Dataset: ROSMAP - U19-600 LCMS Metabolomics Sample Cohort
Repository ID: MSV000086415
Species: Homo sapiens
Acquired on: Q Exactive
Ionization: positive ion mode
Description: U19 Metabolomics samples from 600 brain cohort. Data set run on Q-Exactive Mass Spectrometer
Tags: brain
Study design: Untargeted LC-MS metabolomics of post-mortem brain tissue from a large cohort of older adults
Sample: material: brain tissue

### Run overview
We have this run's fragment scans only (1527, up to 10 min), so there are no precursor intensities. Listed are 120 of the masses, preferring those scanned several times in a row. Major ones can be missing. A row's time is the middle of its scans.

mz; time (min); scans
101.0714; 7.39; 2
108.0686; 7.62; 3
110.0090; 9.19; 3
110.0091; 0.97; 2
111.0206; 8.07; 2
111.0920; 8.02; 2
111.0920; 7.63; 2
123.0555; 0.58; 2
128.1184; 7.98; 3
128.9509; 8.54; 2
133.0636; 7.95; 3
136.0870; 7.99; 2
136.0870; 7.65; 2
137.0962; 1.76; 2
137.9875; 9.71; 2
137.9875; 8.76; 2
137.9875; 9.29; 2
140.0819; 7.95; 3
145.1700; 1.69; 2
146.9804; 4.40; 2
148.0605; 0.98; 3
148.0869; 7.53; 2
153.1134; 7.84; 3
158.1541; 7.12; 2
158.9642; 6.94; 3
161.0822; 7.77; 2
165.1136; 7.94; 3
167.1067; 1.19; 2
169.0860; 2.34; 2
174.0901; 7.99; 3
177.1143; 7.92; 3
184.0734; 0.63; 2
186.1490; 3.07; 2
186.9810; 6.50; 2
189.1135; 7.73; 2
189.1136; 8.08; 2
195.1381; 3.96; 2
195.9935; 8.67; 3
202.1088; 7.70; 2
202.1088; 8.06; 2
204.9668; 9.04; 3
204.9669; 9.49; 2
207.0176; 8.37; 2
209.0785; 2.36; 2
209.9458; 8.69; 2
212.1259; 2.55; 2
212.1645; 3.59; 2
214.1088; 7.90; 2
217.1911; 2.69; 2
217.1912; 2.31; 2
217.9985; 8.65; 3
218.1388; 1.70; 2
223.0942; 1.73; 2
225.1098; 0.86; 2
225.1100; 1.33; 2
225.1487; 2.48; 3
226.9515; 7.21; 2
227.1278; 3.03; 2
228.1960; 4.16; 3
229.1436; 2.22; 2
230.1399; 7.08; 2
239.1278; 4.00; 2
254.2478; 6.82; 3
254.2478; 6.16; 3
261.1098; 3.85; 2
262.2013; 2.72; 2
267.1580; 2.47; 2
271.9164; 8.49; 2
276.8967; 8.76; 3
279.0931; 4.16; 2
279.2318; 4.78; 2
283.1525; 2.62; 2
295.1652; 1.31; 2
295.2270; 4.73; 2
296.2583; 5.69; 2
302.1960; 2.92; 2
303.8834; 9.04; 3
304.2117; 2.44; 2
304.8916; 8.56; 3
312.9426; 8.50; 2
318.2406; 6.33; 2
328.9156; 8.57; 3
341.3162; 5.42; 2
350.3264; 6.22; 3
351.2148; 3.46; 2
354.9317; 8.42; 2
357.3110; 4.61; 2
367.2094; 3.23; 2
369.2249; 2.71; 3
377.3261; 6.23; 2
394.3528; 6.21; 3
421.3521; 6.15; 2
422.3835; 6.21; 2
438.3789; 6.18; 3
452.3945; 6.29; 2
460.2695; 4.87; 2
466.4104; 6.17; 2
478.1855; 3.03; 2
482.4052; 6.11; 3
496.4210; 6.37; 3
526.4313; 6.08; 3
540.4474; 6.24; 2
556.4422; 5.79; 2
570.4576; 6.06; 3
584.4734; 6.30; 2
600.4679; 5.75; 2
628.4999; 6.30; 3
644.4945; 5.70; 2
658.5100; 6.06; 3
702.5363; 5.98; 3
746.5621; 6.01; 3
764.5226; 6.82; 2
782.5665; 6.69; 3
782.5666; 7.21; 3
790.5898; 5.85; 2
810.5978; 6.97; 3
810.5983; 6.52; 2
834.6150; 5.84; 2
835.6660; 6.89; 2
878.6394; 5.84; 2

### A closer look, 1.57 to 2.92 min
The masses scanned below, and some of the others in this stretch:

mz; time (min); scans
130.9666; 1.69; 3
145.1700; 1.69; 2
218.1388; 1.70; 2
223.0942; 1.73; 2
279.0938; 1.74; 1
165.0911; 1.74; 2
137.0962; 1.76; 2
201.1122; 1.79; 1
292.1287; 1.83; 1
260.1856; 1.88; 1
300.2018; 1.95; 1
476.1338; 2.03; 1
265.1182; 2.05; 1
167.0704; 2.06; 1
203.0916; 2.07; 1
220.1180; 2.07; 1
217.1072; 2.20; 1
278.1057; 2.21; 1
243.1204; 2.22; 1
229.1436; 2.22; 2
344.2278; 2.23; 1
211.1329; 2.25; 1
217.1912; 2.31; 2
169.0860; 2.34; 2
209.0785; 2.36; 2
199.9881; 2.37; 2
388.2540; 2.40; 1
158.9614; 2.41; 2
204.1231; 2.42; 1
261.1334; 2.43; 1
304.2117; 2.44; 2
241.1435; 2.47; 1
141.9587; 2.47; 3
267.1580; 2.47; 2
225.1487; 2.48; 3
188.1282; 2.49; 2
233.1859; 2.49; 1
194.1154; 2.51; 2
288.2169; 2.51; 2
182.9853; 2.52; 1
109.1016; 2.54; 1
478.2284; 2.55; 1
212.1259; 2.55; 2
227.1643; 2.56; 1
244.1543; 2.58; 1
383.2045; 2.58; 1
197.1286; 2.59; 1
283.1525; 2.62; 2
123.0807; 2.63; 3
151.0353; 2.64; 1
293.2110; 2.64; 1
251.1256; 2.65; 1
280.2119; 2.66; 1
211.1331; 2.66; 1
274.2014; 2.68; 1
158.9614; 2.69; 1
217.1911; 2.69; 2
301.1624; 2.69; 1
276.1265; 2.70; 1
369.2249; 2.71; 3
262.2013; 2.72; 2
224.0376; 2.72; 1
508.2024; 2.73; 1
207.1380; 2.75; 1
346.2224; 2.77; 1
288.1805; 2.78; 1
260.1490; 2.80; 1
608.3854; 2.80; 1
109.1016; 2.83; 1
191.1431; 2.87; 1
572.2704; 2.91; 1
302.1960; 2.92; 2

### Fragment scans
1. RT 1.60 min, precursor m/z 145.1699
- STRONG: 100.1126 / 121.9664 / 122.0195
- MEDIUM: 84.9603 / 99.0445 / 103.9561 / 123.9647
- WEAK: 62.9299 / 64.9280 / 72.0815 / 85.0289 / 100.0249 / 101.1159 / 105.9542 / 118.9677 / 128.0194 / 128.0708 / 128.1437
Likely formula C8H20N2 ([M+H]+, ion C8H21N2+). Some main peaks are unassigned, so the spectrum may be mixed.

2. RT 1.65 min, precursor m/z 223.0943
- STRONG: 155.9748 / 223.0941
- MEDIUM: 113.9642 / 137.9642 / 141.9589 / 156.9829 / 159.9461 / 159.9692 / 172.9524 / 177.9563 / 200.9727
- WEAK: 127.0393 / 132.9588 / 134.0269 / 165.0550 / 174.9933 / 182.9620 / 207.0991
Ion formula C10H16NaO4+; adduct and structure open. This ion alone may not settle the call. Some main peaks are unassigned, so the spectrum may be mixed.

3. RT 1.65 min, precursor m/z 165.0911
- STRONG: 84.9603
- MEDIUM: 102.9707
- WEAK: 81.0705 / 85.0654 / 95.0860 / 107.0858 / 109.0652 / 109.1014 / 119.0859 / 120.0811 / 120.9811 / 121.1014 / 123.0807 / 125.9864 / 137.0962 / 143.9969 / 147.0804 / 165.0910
Ion formula C10H13O2+; adduct and structure open. Some main peaks are unassigned, so the spectrum may be mixed.

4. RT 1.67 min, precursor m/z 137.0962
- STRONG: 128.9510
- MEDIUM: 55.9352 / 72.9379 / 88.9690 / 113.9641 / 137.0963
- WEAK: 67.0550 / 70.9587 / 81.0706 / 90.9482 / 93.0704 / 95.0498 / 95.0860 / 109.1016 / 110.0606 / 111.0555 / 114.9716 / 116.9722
Likely formula C9H12O ([M+H]+, ion C9H13O+). Some main peaks are unassigned, so the spectrum may be mixed.

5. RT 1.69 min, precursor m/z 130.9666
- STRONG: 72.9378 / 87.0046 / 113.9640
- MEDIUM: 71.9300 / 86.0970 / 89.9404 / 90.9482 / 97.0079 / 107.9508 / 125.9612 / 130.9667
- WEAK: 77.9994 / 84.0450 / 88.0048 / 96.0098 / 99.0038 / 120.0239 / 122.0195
Reads as iron adduct ion (FeC2H5NO2+). Confidence 0.97.

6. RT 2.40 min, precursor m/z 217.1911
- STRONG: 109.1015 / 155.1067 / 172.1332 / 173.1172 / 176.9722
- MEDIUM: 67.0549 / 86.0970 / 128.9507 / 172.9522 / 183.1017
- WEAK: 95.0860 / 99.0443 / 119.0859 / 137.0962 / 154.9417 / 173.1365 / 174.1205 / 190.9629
Ion formula probably C11H25N2O2+. This ion alone may not settle the call. Some main peaks are unassigned, so the spectrum may be mixed.

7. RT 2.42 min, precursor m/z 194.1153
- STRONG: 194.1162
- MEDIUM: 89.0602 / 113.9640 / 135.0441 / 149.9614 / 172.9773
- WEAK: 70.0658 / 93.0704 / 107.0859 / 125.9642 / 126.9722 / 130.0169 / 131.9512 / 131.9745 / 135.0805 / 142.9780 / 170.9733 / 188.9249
Reads as inorganic or metal-containing ion. This scan alone may not settle the call. Confidence 0.78.

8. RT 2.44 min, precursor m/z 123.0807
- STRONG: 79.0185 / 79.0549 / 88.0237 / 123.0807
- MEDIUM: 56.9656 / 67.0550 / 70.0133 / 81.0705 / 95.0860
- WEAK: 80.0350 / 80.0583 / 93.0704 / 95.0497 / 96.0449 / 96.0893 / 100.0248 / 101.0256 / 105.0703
Likely formula C8H10O ([M+H]+, ion C8H11O+). Confidence 0.86.
Peaks: 67.0550: C5H7+ loss of C3H4O; 79.0185: C5H3O+ loss of C3H8; 79.0549: C6H7+ loss of C2H4O; 81.0705: C6H9+ loss of C2H2O; 93.0704: C7H9+ loss of CH2O; 95.0497: C6H7O+ loss of C2H4; 95.0860: C7H11+ loss of CO; 105.0703: C8H9+ loss of H2O; 123.0807: C8H11O+ precursor

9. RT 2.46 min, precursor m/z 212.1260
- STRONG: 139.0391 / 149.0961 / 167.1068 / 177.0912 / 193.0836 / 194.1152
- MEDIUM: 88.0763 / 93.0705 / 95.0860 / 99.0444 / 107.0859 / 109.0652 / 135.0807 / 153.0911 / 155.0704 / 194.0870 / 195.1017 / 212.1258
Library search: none. No confident formula. Mass differences fit H2O to 194.1152. Fragments with one fitting formula: 88.0763 C4H10NO+.

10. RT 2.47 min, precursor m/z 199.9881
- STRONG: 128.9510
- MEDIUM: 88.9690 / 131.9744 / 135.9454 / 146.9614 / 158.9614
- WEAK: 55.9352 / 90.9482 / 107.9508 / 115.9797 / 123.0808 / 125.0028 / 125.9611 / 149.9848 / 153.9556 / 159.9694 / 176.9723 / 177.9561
Reads as inorganic or metal-containing ion. Confidence 0.80.

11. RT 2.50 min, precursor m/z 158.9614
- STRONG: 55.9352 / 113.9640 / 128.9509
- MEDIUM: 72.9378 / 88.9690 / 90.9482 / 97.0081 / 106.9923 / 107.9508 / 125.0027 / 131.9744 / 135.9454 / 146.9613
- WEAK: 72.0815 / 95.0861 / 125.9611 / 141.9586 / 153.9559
Reads as salt cluster ion. Confidence 0.80.

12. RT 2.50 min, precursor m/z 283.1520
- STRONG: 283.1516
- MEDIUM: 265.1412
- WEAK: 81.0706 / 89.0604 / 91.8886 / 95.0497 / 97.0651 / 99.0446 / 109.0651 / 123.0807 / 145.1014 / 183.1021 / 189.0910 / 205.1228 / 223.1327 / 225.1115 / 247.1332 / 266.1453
Likely formula C13H24O5 ([M+Na]+, ion C13H24NaO5+). This scan alone may not settle the call. Confidence 0.76.
Peaks: 81.0706: C6H9+; 89.0604: C4H9O2+; 95.0497: C6H7O+; 97.0651: C6H9O+; 99.0446: C5H7O2+; 109.0651: C7H9O+; 123.0807: C8H11O+; 145.1014: C11H13+; 183.1021: C10H15O3+; 205.1228: C13H17O2+; 223.1327: C13H19O3+; 265.1412: C13H22NaO4+ loss of H2O; 283.1516: C13H24NaO5+ precursor

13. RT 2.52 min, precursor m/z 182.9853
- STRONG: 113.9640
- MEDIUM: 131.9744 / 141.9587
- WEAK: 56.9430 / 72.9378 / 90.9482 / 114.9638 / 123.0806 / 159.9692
Reads as inorganic or metal-containing ion. Confidence 0.80.

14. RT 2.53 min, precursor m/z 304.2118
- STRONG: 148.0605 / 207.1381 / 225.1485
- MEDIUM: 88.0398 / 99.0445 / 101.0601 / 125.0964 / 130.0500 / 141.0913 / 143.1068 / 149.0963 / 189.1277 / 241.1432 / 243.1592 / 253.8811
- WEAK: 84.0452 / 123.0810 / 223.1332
Ion formula probably C15H30NO5+. Confidence 0.52.
Peaks: 84.0452: C4H6NO+; 88.0398: C3H6NO2+; 99.0445: C5H7O2+; 101.0601: C5H9O2+; 123.0810: C8H11O+; 125.0964: C8H13O+; 130.0500: C5H8NO3+; 141.0913: C8H13O2+; 143.1068: C8H15O2+; 148.0605: C5H10NO4+; 149.0963: C10H13O+; 189.1277: C13H17O+; 207.1381: C13H19O2+; 223.1332: C13H19O3+; 225.1485: C13H21O3+; 241.1432: C13H21O4+; 243.1592: C13H23O4+ loss of C2H7NO

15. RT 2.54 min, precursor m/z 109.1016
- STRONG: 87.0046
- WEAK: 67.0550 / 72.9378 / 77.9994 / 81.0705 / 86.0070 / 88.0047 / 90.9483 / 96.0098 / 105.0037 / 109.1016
Ion formula C8H13+; adduct and structure open. This scan alone may not settle the call. Some main peaks are unassigned, so the spectrum may be mixed.

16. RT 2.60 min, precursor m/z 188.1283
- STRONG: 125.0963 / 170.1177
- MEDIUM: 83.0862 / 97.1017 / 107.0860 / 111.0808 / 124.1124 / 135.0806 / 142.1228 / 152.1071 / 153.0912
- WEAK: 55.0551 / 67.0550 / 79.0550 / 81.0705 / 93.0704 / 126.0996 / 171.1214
Tentatively 9-amino-9-oxononanoic acid, NC(=O)CCCCCCCC(=O)O (C9H17NO3, [M+H]+). Confidence 0.51. Likely class: Fatty Acyls.
Peaks: 55.0551: C4H7+; 67.0550: C5H7+; 79.0550: C6H7+; 81.0705: C6H9+; 83.0862: C6H11+; 93.0704: C7H9+; 97.1017: C7H13+ loss of C2H5NO3; 107.0860: C8H11+; 111.0808: C7H11O+ loss of C2H7NO2; 124.1124: C8H14N+ loss of CH2O2 + H2O; 125.0963: C8H13O+ loss of CH5NO2; 135.0806: C9H11O+ loss of 2 H2O + NH3; 142.1228: C8H16NO+ loss of CH2O2; 152.1071: C9H14NO+ loss of 2 H2O; 153.0912: C9H13O2+ loss of H2O + NH3; 170.1177: C9H16NO2+ loss of H2O
Possible structures for C9H17NO3 [M+H]+ (probability): 9-amino-9-oxononanoic acid, NC(=O)CCCCCCCC(=O)O, p=51%; 8-amino-7-oxononanoic acid, CC(N)C(=O)CCCCCC(=O)O, p=7%; 8-amino-2-methyl-8-oxooctanoic acid, CC(CCCCCC(N)=O)C(=O)O, p=5%; not listed, p=37%

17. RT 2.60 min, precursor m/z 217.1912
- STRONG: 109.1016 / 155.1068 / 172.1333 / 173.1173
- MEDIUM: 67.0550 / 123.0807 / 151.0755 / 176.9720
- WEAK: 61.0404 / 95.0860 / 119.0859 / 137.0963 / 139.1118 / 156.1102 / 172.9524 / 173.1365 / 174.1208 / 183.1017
Ion formula probably C11H25N2O2+. This ion alone may not settle the call. Some main peaks are unassigned, so the spectrum may be mixed.

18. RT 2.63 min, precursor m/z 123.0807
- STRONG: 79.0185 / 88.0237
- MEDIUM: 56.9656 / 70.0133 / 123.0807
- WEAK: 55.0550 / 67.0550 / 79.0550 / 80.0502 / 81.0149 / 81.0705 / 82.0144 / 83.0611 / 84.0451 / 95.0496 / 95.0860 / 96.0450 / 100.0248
Likely formula C8H10O ([M+H]+, ion C8H11O+).

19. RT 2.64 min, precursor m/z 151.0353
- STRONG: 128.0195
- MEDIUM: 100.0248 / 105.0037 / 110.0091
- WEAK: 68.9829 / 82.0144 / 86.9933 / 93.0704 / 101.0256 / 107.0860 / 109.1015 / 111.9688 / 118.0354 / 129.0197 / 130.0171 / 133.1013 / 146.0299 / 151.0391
Reads as magnesium adduct ion (MgC5H7N2O2+). Confidence 0.79.

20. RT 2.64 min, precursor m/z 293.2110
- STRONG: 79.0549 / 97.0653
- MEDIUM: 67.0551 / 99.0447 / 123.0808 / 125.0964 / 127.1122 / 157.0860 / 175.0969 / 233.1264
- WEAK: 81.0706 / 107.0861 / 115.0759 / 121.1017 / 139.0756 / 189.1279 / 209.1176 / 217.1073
Ion formula probably C18H29O3+. Confidence 0.76.
Peaks: 67.0551: C5H7+; 79.0549: C6H7+; 81.0706: C6H9+; 97.0653: C6H9O+; 99.0447: C5H7O2+; 107.0861: C8H11+; 115.0759: C6H11O2+; 121.1017: C9H13+; 123.0808: C8H11O+; 125.0964: C8H13O+; 127.1122: C8H15O+; 139.0756: C8H11O2+; 157.0860: C8H13O3+; 189.1279: C13H17O+; 209.1176: C12H17O3+ loss of C6H12

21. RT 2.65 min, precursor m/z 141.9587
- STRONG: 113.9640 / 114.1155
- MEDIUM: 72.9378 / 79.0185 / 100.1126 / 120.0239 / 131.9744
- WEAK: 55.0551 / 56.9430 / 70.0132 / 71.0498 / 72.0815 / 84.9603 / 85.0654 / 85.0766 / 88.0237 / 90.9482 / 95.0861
Reads as iron adduct ion (FeC3H4NO2+). This scan alone may not settle the call. Confidence 0.95.

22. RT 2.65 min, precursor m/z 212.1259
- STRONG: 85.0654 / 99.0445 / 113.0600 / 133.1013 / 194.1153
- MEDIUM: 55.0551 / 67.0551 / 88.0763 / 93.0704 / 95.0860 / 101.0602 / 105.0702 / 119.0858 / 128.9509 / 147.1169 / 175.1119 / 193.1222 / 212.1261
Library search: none. No confident formula. Mass differences fit H2O to 194.1153. Fragments with one fitting formula: 101.0602 C5H9O2+, 88.0763 C4H10NO+, 85.0654 C5H9O+.

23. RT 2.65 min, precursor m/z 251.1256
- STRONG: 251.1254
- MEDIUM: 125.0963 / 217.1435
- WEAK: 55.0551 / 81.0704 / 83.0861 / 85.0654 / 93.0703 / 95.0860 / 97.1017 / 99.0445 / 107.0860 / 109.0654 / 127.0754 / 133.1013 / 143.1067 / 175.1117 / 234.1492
Likely formula C12H20O4 ([M+Na]+, ion C12H20NaO4+). Confidence 0.79.
Peaks: 55.0551: C4H7+; 81.0704: C6H9+; 83.0861: C6H11+; 85.0654: C5H9O+; 93.0703: C7H9+; 95.0860: C7H11+; 97.1017: C7H13+; 99.0445: C5H7O2+; 107.0860: C8H11+; 109.0654: C7H9O+; 125.0963: C8H13O+; 127.0754: C7H11O2+; 133.1013: C10H13+; 143.1067: C8H15O2+; 175.1117: C12H15O+; 251.1254: C12H20NaO4+ precursor

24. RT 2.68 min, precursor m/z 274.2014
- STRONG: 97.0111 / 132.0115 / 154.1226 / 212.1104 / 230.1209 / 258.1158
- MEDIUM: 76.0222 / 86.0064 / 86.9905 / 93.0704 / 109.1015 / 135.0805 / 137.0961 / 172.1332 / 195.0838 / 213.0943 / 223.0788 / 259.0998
Ion formula probably C14H28NO4+. This scan alone may not settle the call. Some main peaks are unassigned, so the spectrum may be mixed.

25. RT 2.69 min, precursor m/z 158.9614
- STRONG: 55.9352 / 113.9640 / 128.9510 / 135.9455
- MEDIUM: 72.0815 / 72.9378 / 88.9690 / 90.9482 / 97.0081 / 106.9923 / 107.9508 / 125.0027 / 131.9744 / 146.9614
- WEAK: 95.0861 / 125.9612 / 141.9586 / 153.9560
Reads as salt cluster ion. Confidence 0.80.

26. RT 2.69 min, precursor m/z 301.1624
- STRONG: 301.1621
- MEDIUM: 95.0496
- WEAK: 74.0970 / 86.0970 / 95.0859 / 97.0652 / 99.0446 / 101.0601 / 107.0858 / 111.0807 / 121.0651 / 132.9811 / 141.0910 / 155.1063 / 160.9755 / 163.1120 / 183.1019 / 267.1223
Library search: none. No confident formula. Fragments with one fitting formula: 163.1120 C11H15O+, 121.0651 C8H9O+, 111.0807 C7H11O+, 107.0858 C8H11+, 101.0601 C5H9O2+, 99.0446 C5H7O2+, 97.0652 C6H9O+, 95.0859 C7H11+, 95.0496 C6H7O+, 86.0970 C5H12N+, 74.0970 C4H12N+.

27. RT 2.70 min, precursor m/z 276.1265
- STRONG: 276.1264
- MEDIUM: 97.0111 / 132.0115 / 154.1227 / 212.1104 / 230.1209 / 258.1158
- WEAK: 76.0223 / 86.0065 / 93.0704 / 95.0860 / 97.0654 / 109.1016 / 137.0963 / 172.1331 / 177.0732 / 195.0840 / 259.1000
Tentatively 2-(7-carboxyheptyl)-1,3-thiazolidine-4-carboxylic acid, O=C(O)CCCCCCCC1NC(C(=O)O)CS1 (C12H21NO4S, [M+H]+). Confidence 0.68. Likely class: Carboxylic acids and derivatives.
Peaks: 76.0223: C2H6NS+; 86.0065: C3H4NS+; 93.0704: C7H9+; 95.0860: C7H11+; 97.0111: C5H5S+; 97.0654: C6H9O+; 109.1016: C8H13+; 132.0115: C4H6NO2S+; 137.0963: C9H13O+; 154.1227: C9H16NO+; 172.1331: C9H18NO2+; 177.0732: C11H13S+; 195.0840: C11H15OS+; 212.1104: C11H18NOS+ loss of CH2O2 + H2O; 230.1209: C11H20NO2S+ loss of CH2O2; 258.1158: C12H20NO3S+ loss of H2O; 259.1000: C12H19O4S+ loss of NH3; 276.1264: C12H22NO4S+ precursor
Possible structures for C12H21NO4S [M+H]+ (probability): 2-(7-carboxyheptyl)-1,3-thiazolidine-4-carboxylic acid, O=C(O)CCCCCCCC1NC(C(=O)O)CS1, p=68%; not listed, p=32%

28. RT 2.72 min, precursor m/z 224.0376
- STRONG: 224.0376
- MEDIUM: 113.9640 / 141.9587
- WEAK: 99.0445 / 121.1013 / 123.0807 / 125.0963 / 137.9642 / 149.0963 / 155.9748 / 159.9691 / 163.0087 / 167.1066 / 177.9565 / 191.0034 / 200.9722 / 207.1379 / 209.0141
Likely formula C10H9NO3S ([M+H]+, ion C10H10NO3S+).

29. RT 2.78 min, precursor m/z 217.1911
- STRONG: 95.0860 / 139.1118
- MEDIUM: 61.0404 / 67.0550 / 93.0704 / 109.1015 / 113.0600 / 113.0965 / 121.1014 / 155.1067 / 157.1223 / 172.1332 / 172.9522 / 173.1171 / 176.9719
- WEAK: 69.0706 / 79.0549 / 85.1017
Ion formula probably C11H25N2O2+. This ion alone may not settle the call. Confidence 0.86.
Peaks: 67.0550: C5H7+; 69.0706: C5H9+; 79.0549: C6H7+; 85.1017: C6H13+; 93.0704: C7H9+; 95.0860: C7H11+; 109.1015: C8H13+; 113.0600: C6H9O2+; 113.0965: C7H13O+; 121.1014: C9H13+; 139.1118: C9H15O+; 157.1223: C9H17O2+ loss of C2H8N2; 172.1332: C9H18NO2+ loss of C2H7N

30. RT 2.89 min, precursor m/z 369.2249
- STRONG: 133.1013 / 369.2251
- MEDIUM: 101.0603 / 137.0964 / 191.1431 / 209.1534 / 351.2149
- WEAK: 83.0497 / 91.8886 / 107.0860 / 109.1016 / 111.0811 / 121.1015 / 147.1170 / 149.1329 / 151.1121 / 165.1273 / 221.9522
Likely formula C18H34O6 ([M+Na]+, ion C18H34NaO6+). This scan alone may not settle the call. Confidence 0.70.
Peaks: 83.0497: C5H7O+; 101.0603: C5H9O2+; 107.0860: C8H11+; 109.1016: C8H13+; 111.0811: C7H11O+; 121.1015: C9H13+; 133.1013: C10H13+; 137.0964: C9H13O+; 147.1170: C11H15+; 149.1329: C11H17+; 151.1121: C10H15O+; 165.1273: C11H17O+; 191.1431: C13H19O+; 209.1534: C13H21O2+; 351.2149: C18H32NaO5+ loss of H2O; 369.2251: C18H34NaO6+ precursor

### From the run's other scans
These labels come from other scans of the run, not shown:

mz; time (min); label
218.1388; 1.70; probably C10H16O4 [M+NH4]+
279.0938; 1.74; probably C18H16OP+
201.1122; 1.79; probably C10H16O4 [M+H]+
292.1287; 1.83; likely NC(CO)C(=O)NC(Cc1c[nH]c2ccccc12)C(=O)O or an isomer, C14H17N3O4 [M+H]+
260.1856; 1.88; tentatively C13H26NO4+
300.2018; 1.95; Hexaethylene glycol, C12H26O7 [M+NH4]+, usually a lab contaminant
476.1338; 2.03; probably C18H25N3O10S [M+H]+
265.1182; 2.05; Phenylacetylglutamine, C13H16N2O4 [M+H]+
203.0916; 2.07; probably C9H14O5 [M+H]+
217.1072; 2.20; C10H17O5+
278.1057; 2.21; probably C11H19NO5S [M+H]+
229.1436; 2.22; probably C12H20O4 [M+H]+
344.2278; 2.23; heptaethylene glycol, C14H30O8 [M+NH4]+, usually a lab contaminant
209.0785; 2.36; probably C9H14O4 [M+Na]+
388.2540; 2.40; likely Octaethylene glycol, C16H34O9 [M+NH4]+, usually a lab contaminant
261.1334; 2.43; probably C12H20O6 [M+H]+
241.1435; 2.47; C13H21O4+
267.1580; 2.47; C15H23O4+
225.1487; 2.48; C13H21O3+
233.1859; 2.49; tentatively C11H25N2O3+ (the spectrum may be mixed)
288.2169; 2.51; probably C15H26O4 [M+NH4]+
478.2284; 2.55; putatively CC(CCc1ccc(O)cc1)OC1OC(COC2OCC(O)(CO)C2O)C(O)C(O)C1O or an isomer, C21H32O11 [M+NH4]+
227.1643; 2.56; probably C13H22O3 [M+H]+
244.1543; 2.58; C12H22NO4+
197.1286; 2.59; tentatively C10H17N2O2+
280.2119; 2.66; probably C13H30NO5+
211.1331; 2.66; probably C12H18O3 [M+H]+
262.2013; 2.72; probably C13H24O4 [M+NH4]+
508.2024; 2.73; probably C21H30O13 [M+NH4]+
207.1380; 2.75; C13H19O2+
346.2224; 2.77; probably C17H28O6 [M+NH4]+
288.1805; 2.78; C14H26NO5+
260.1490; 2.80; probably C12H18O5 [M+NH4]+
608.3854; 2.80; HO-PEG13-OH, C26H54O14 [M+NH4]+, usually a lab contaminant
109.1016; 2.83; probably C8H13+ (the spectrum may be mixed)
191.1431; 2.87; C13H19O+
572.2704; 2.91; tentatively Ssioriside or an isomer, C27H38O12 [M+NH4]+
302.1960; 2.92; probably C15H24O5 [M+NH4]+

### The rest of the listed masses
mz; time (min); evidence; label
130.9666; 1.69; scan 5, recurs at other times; probably an iron adduct ion (perhaps background, or a peak's tail)
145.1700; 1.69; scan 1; probably C8H20N2 [M+H]+ (the spectrum may be mixed)
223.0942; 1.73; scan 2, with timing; probably [M+Na]+ of the molecule that gives 201.1122 (C10H16O4)
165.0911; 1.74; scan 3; probably C10H13O2+ (the spectrum may be mixed)
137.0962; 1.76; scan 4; probably C9H12O [M+H]+ (the spectrum may be mixed)
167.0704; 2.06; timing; probably [M+H-2H2O]+ of the molecule that gives 203.0916 (C9H14O5)
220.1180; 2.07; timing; probably [M+NH4]+ of the molecule that gives 203.0916 (C9H14O5)
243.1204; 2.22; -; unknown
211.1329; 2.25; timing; probably [M+H-H2O]+ of the molecule that gives 229.1436 (C12H20O4)
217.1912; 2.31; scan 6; tentatively C11H25N2O2+ (the spectrum may be mixed)
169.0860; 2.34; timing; probably [M+H-H2O]+ of the molecule that gives 209.0785 (C9H14O4)
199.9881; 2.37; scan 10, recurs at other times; probably an inorganic or metal-containing ion (perhaps background, or a peak's tail)
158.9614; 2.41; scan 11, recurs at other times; probably a salt cluster ion (perhaps background, or a peak's tail)
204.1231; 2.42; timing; probably [M+NH4]+ of the molecule that gives 209.0785 (C9H14O4)
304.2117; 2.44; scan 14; tentatively C15H30NO5+
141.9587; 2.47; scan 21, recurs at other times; probably an iron adduct ion (perhaps background, or a peak's tail)
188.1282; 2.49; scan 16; tentatively 9-amino-9-oxononanoic acid, C9H17NO3 [M+H]+
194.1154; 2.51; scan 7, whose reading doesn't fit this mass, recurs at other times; unknown (perhaps background, or a peak's tail)
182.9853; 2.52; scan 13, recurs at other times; probably an inorganic or metal-containing ion (perhaps background, or a peak's tail)
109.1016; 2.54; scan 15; probably C8H13+ (the spectrum may be mixed)
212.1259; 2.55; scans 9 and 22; unknown
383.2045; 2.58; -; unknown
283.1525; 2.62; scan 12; probably C13H24O5 [M+Na]+
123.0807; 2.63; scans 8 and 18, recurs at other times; probably C8H10O [M+H]+ (perhaps background, or a peak's tail)
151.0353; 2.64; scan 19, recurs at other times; probably a magnesium adduct ion (perhaps background, or a peak's tail)
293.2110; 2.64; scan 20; tentatively C18H29O3+
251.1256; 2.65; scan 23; probably C12H20O4 [M+Na]+
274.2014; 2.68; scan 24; tentatively C14H28NO4+ (the spectrum may be mixed)
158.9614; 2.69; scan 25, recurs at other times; probably a salt cluster ion (perhaps background, or a peak's tail)
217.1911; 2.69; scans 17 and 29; tentatively C11H25N2O2+ (the spectrum may be mixed)
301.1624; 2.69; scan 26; unknown
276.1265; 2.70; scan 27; tentatively 2-(7-carboxyheptyl)-1,3-thiazolidine-4-carboxylic acid, C12H21NO4S [M+H]+
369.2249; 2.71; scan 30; probably C18H34O6 [M+Na]+
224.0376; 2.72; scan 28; probably C10H9NO3S [M+H]+

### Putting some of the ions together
- At 1.79 min, 2 masses probably come from one molecule, C10H16O4: 201.1122 [M+H]+ and 223.0942 [M+Na]+.
- At 2.07 min, 3 masses probably come from one molecule, C9H14O5: 203.0916 [M+H]+, 220.1180 [M+NH4]+ and 167.0704 [M+H-2H2O]+.
- At 2.22 min, 2 masses probably come from one molecule, C12H20O4: 229.1436 [M+H]+ and 211.1329 [M+H-H2O]+.
- At 2.36 min, 3 masses probably come from one molecule, C9H14O4: 209.0785 [M+Na]+, 204.1231 [M+NH4]+ and 169.0860 [M+H-H2O]+.